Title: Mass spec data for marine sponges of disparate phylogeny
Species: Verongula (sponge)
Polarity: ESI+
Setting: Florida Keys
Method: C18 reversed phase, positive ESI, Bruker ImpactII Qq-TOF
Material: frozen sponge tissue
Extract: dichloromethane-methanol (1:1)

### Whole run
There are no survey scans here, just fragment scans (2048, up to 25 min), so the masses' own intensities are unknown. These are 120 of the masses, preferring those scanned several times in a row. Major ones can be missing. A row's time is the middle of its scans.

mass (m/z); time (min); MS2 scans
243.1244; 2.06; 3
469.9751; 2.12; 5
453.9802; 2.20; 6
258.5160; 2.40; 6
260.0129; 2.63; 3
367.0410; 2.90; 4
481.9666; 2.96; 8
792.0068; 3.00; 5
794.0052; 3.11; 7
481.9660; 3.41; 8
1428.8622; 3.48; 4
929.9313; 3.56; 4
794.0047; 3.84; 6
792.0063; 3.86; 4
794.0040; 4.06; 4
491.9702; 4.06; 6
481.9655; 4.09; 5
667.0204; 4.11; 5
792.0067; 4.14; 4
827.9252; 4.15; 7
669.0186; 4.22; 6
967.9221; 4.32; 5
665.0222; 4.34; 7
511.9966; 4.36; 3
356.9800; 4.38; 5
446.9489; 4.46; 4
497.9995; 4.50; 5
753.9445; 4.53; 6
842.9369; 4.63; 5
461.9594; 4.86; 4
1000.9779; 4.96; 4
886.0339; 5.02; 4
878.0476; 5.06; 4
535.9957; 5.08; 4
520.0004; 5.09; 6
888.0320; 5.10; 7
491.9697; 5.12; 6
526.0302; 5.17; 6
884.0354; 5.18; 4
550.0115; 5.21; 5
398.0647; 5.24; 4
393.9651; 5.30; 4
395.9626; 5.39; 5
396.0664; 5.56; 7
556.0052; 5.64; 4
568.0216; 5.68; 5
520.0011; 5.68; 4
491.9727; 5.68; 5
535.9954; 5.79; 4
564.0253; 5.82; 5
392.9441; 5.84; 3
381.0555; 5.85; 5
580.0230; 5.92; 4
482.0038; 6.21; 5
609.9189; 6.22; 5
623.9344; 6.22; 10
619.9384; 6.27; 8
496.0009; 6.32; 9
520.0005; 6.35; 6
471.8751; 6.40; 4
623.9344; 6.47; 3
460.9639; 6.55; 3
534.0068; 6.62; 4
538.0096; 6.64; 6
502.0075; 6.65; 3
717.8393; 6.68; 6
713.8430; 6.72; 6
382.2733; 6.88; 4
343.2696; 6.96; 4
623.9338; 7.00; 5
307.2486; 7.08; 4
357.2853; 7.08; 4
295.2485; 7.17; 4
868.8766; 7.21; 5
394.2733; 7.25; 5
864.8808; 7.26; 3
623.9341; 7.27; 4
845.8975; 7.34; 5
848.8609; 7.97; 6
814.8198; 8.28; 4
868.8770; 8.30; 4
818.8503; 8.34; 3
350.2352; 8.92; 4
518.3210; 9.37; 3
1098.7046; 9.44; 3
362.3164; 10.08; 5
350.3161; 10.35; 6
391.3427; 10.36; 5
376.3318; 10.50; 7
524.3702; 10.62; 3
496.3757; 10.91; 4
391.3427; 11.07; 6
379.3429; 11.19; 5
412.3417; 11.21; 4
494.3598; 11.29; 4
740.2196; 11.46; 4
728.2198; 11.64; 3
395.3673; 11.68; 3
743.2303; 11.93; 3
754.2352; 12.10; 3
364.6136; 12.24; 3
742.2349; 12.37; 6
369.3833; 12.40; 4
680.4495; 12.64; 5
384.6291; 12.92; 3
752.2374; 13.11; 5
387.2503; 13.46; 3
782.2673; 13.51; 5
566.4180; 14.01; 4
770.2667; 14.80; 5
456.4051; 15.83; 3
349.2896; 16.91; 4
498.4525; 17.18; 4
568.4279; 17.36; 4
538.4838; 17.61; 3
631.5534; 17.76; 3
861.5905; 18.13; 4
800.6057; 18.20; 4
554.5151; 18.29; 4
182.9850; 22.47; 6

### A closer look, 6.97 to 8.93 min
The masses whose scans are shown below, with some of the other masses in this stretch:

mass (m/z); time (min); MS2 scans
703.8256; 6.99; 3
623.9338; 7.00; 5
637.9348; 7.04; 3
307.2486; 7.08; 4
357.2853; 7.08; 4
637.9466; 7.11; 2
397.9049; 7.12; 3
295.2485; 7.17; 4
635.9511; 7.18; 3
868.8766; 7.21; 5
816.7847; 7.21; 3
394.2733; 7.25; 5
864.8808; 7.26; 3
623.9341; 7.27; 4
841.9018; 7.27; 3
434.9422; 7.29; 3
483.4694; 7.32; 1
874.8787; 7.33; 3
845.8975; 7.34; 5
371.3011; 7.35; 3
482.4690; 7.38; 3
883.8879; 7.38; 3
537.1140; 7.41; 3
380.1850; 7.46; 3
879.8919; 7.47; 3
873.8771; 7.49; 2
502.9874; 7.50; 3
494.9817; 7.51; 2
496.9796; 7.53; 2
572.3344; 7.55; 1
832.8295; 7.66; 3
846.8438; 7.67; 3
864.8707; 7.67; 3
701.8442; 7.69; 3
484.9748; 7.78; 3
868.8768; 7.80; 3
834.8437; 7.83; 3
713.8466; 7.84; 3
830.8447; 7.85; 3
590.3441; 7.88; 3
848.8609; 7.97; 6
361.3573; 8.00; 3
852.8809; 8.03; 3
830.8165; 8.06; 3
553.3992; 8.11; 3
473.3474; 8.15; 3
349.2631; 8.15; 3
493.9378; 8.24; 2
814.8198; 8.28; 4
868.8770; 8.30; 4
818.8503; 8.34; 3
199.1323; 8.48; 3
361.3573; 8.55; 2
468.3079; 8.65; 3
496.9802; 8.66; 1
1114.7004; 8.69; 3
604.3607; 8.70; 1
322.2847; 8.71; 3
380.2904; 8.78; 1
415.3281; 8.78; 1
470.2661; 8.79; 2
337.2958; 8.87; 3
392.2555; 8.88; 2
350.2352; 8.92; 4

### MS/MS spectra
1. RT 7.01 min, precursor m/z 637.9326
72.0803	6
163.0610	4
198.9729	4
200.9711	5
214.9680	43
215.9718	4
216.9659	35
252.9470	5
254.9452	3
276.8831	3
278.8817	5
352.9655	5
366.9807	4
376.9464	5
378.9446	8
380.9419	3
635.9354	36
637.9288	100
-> Likely inorganic or metal-containing ion. This scan alone may not settle the call.

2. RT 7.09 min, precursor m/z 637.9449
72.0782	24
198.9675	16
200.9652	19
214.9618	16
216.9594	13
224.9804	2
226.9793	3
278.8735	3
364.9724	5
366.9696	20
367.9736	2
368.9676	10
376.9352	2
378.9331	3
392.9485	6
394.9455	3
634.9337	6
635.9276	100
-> Likely inorganic or metal-containing ion.

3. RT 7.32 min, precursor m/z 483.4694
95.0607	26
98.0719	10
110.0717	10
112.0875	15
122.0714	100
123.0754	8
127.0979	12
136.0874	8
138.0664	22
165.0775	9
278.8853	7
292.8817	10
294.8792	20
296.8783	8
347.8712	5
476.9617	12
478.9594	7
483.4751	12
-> Low-mass fragments fit 127.0979 C5H11N4+, 122.0714 C6H8N3+, 95.0607 C5H7N2+.

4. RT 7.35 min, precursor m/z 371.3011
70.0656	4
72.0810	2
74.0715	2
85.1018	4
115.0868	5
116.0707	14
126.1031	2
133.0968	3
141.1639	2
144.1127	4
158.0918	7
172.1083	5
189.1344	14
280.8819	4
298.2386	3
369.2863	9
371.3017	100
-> Ion C19H39N4O3+, likely [M+H]+ of C19H38N4O3; structure open.
Annotated peaks:
- 70.0656 C4H8N+
- 72.0810 C4H10N+
- 85.1018 C6H13+
- 115.0868 C5H11N2O+
- 116.0707 C5H10NO2+
- 126.1031 C6H12N3+
- 133.0968 C5H13N2O2+
- 141.1639 C10H21+
- 144.1127 C6H14N3O+
- 158.0918 C6H12N3O2+
- 172.1083 C7H14N3O2+
- 189.1344 C7H17N4O2+
- 298.2386 C17H32NO3+
- 371.3017 C19H39N4O3+ precursor
Candidates for C19H38N4O3 [M+H]+, with the chance of each:
- CCCCCCCCCCCC(=O)N(C)C(CCCN=C(N)N)C(=O)O (in silico) 6%
- CCCCCCCCCCCC(=O)NC(CCCN(C)C(=N)N)C(=O)O (in silico) 6%
- other 88%

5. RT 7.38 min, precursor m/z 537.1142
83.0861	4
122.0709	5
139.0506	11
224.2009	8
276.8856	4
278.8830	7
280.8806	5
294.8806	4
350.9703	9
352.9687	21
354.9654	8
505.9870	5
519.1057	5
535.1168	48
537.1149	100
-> Losses from the precursor: H2O to 519.1057. Low-mass fragments fit 139.0506 C6H7N2O2+, 122.0709 C6H8N3+, 83.0861 C6H11+.

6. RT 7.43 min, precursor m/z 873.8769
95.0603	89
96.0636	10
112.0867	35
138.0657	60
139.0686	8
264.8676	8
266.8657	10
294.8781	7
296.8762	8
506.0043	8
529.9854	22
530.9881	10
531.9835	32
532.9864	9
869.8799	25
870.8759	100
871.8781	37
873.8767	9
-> Low-mass fragments fit 138.0657 C6H8N3O+, 112.0867 C5H10N3+, 95.0603 C5H7N2+.

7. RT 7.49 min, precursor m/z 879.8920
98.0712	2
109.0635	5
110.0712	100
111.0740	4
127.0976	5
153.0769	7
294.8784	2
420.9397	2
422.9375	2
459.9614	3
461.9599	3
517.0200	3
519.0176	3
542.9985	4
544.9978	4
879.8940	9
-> Low-mass fragments fit 127.0976 C5H11N4+, 110.0712 C5H8N3+. Commonly read as 110.0712 (histidine immonium), though other structures fit.

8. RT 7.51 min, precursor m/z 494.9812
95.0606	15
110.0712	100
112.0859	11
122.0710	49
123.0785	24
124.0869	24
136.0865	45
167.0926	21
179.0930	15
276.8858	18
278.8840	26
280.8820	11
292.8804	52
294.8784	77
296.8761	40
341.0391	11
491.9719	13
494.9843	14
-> Low-mass fragments fit 136.0865 C7H10N3+, 124.0869 C6H10N3+, 122.0710 C6H8N3+, 110.0712 C5H8N3+, 95.0606 C5H7N2+. Commonly read as 110.0712 (histidine immonium), though other structures fit.

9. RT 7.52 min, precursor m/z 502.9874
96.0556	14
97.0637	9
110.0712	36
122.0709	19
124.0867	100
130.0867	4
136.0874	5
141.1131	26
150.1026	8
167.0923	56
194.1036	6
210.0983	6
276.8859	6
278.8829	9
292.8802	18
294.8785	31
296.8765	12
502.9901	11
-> Low-mass fragments fit 150.1026 C8H12N3+, 141.1131 C6H13N4+, 124.0867 C6H10N3+, 122.0709 C6H8N3+, 110.0712 C5H8N3+, 96.0556 C4H6N3+. Commonly read as 110.0712 (histidine immonium), though other structures fit.

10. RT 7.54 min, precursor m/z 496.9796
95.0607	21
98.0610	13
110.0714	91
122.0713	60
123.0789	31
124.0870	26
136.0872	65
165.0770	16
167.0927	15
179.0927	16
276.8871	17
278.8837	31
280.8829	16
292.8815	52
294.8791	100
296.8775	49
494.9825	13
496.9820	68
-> Low-mass fragments fit 124.0870 C6H10N3+, 122.0713 C6H8N3+, 110.0714 C5H8N3+, 95.0607 C5H7N2+. Commonly read as 110.0714 (histidine immonium), though other structures fit.

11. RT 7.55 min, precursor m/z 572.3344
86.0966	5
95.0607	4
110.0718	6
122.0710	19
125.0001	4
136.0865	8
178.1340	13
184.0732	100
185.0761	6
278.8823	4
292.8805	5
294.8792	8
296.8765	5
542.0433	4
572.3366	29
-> Low-mass fragments fit 136.0865 C7H10N3+, 122.0710 C6H8N3+, 86.0966 C5H12N+.

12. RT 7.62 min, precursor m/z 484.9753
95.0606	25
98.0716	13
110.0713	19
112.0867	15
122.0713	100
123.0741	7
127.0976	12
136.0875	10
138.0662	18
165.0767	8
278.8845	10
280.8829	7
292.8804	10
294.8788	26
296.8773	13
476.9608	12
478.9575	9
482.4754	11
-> Low-mass fragments fit 138.0662 C6H8N3O+, 127.0976 C5H11N4+, 122.0713 C6H8N3+, 112.0867 C5H10N3+, 110.0713 C5H8N3+, 95.0606 C5H7N2+. Commonly read as 110.0713 (histidine immonium), though other structures fit.

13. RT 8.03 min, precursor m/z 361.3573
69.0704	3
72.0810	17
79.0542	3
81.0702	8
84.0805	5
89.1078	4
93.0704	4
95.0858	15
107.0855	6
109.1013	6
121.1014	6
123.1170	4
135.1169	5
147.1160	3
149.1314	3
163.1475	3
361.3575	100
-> The ion is C24H45N2+.
Annotated peaks:
- 69.0704 C5H9+
- 72.0810 C4H10N+
- 79.0542 C6H7+
- 81.0702 C6H9+
- 84.0805 C5H10N+
- 89.1078 C4H13N2+
- 93.0704 C7H9+
- 95.0858 C7H11+
- 107.0855 C8H11+
- 109.1013 C8H13+
- 121.1014 C9H13+
- 123.1170 C9H15+
- 135.1169 C10H15+
- 147.1160 C11H15+
- 163.1475 C12H19+
- 361.3575 C24H45N2+ precursor

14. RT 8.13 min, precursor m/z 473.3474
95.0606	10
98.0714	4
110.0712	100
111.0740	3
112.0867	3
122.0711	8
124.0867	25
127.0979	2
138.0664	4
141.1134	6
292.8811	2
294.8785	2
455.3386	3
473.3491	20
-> The ion is C27H45N4O3+.
Annotated peaks:
- 95.0606 C5H7N2+
- 110.0712 C5H8N3+
- 122.0711 C6H8N3+
- 124.0867 C6H10N3+
- 138.0664 C6H8N3O+
- 141.1134 C6H13N4+
- 473.3491 C27H45N4O3+ precursor

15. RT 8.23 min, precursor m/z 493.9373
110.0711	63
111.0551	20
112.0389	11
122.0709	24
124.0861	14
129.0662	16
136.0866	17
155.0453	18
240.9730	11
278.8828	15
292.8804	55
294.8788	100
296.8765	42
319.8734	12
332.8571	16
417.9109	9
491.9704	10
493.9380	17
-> Low-mass fragments fit 155.0453 C6H7N2O3+, 136.0866 C7H10N3+, 129.0662 C5H9N2O2+, 122.0709 C6H8N3+, 112.0389 C5H6NO2+, 111.0551 C5H7N2O+, 110.0711 C5H8N3+. Commonly read as 110.0711 (histidine immonium), though other structures fit.

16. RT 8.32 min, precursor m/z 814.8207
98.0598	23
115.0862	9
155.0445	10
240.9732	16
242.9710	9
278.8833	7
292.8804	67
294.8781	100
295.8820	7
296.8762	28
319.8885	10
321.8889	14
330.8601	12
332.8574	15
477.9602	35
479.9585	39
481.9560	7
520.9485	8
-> Low-mass fragments fit 155.0445 C6H7N2O3+, 115.0862 C5H11N2O+.

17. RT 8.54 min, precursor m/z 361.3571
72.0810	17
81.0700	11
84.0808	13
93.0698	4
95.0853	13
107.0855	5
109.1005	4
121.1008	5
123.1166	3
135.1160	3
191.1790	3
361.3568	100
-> The ion is C24H45N2+.
Annotated peaks:
- 72.0810 C4H10N+
- 81.0700 C6H9+
- 84.0808 C5H10N+
- 93.0698 C7H9+
- 95.0853 C7H11+
- 107.0855 C8H11+
- 109.1005 C8H13+
- 121.1008 C9H13+
- 123.1166 C9H15+
- 135.1160 C10H15+
- 191.1790 C14H23+
- 361.3568 C24H45N2+ precursor

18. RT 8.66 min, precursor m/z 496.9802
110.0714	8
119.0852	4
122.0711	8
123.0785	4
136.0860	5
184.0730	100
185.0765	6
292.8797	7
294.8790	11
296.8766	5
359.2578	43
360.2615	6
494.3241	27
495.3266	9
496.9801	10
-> Low-mass fragments fit 122.0711 C6H8N3+, 110.0714 C5H8N3+.

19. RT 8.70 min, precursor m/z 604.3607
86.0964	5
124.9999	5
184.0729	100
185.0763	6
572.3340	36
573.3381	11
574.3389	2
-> The ion is C30H55NO9P+. Likely class: Glycerophospholipids.
Annotated peaks:
- 86.0964 C5H12N+
- 124.9999 C2H6O4P+
- 184.0729 C5H15NO4P+
- 572.3340 C29H51NO8P+

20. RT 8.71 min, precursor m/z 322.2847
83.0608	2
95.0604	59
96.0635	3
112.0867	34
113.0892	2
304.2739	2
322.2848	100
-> Ion C19H36N3O+, likely [M+H]+ of C19H35N3O; structure open.
Annotated peaks:
- 95.0604 C5H7N2+
- 112.0867 C5H10N3+
- 322.2848 C19H36N3O+ precursor
Candidates for C19H35N3O [M+H]+, with the chance of each:
- histamine-C14:0, CCCCCCCCCCCCCC(=O)NCCc1ncc[nH]1 17%
- other 83%

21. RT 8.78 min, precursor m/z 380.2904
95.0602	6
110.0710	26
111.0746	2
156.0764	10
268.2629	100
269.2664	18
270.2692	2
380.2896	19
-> Best ion formula, uncertain: C21H38N3O3+. Likely class: Carboxylic acids and derivatives.
Annotated peaks:
- 95.0602 C5H7N2+
- 110.0710 C5H8N3+
- 156.0764 C6H10N3O2+
- 268.2629 C17H34NO+
- 380.2896 C21H38N3O3+ precursor

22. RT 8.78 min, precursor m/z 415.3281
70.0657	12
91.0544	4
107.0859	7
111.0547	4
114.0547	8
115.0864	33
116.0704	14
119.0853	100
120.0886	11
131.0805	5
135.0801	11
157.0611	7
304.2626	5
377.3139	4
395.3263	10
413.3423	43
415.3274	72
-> Low-mass fragments fit 157.0611 C6H9N2O3+, 119.0853 C9H11+, 116.0704 C5H10NO2+, 115.0864 C5H11N2O+, 114.0547 C5H8NO2+, 107.0859 C8H11+, 70.0657 C4H8N+.

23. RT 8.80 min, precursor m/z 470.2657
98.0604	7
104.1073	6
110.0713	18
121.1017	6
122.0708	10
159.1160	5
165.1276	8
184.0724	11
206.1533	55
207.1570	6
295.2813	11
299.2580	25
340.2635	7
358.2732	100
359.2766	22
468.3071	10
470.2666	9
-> Low-mass fragments fit 165.1276 C11H17O+, 122.0708 C6H8N3+, 121.1017 C9H13+, 110.0713 C5H8N3+, 104.1073 C5H14NO+, 98.0604 C5H8NO+. Commonly read as 110.0713 (histidine immonium), though other structures fit.

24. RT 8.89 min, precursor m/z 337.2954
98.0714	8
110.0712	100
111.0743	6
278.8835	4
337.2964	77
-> Ion C19H37N4O+, likely [M+H]+ of C19H36N4O; structure open.
Annotated peaks:
- 98.0714 C4H8N3+
- 110.0712 C5H8N3+
- 337.2964 C19H37N4O+ precursor
Candidates for C19H36N4O [M+H]+, with the chance of each:
- CCCCCCCCCCCCCC(=O)NCCc1cnc(N)[nH]1 (in silico) 14%
- other 86%

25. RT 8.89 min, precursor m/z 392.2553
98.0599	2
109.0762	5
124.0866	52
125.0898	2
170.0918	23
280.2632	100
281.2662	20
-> Ranked ion formulas (unconfirmed): C21H34N3O4+, score 0.08. Low-mass fragments fit 170.0918 C7H12N3O2+, 124.0866 C6H10N3+.

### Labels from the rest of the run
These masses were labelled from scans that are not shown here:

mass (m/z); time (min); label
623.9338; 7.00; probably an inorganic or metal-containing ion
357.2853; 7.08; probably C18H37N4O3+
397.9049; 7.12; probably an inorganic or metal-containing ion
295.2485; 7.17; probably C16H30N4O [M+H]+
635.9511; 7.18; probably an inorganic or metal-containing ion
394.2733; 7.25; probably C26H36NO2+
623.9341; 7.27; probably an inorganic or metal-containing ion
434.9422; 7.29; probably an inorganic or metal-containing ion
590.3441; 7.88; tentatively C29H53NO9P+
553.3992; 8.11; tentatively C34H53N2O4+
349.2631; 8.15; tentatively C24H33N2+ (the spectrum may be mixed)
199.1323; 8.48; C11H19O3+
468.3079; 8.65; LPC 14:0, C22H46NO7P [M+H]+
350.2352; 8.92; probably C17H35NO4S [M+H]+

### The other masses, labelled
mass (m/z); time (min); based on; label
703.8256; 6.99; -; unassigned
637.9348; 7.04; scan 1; probably an inorganic or metal-containing ion
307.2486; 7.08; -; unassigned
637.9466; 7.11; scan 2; probably an inorganic or metal-containing ion
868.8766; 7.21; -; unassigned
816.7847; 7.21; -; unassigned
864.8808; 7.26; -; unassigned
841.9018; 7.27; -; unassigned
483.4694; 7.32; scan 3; unassigned
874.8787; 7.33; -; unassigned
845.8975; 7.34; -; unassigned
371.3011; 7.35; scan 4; probably C19H38N4O3 [M+H]+
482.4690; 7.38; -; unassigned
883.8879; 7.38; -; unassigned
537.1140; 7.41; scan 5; unassigned
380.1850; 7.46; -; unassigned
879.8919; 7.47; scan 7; unassigned
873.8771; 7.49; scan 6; unassigned
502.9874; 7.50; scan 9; unassigned
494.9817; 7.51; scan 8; unassigned
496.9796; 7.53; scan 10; unassigned
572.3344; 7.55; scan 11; unassigned
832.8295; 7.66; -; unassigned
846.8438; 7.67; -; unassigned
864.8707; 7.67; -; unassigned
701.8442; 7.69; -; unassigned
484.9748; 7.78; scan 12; unassigned
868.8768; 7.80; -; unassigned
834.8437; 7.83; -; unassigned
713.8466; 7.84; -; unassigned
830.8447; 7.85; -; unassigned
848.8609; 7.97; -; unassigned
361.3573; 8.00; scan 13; C24H45N2+
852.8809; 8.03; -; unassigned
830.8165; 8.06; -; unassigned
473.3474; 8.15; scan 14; C27H45N4O3+
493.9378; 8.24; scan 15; unassigned
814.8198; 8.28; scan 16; unassigned
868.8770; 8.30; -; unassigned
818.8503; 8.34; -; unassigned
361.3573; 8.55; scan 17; C24H45N2+
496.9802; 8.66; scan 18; unassigned
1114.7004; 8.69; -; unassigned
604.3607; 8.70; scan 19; C30H55NO9P+
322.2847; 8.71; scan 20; probably C19H35N3O [M+H]+
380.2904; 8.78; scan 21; tentatively C21H38N3O3+
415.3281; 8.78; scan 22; unassigned
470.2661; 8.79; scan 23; unassigned
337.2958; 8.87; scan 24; probably C19H36N4O [M+H]+
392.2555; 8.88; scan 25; unassigned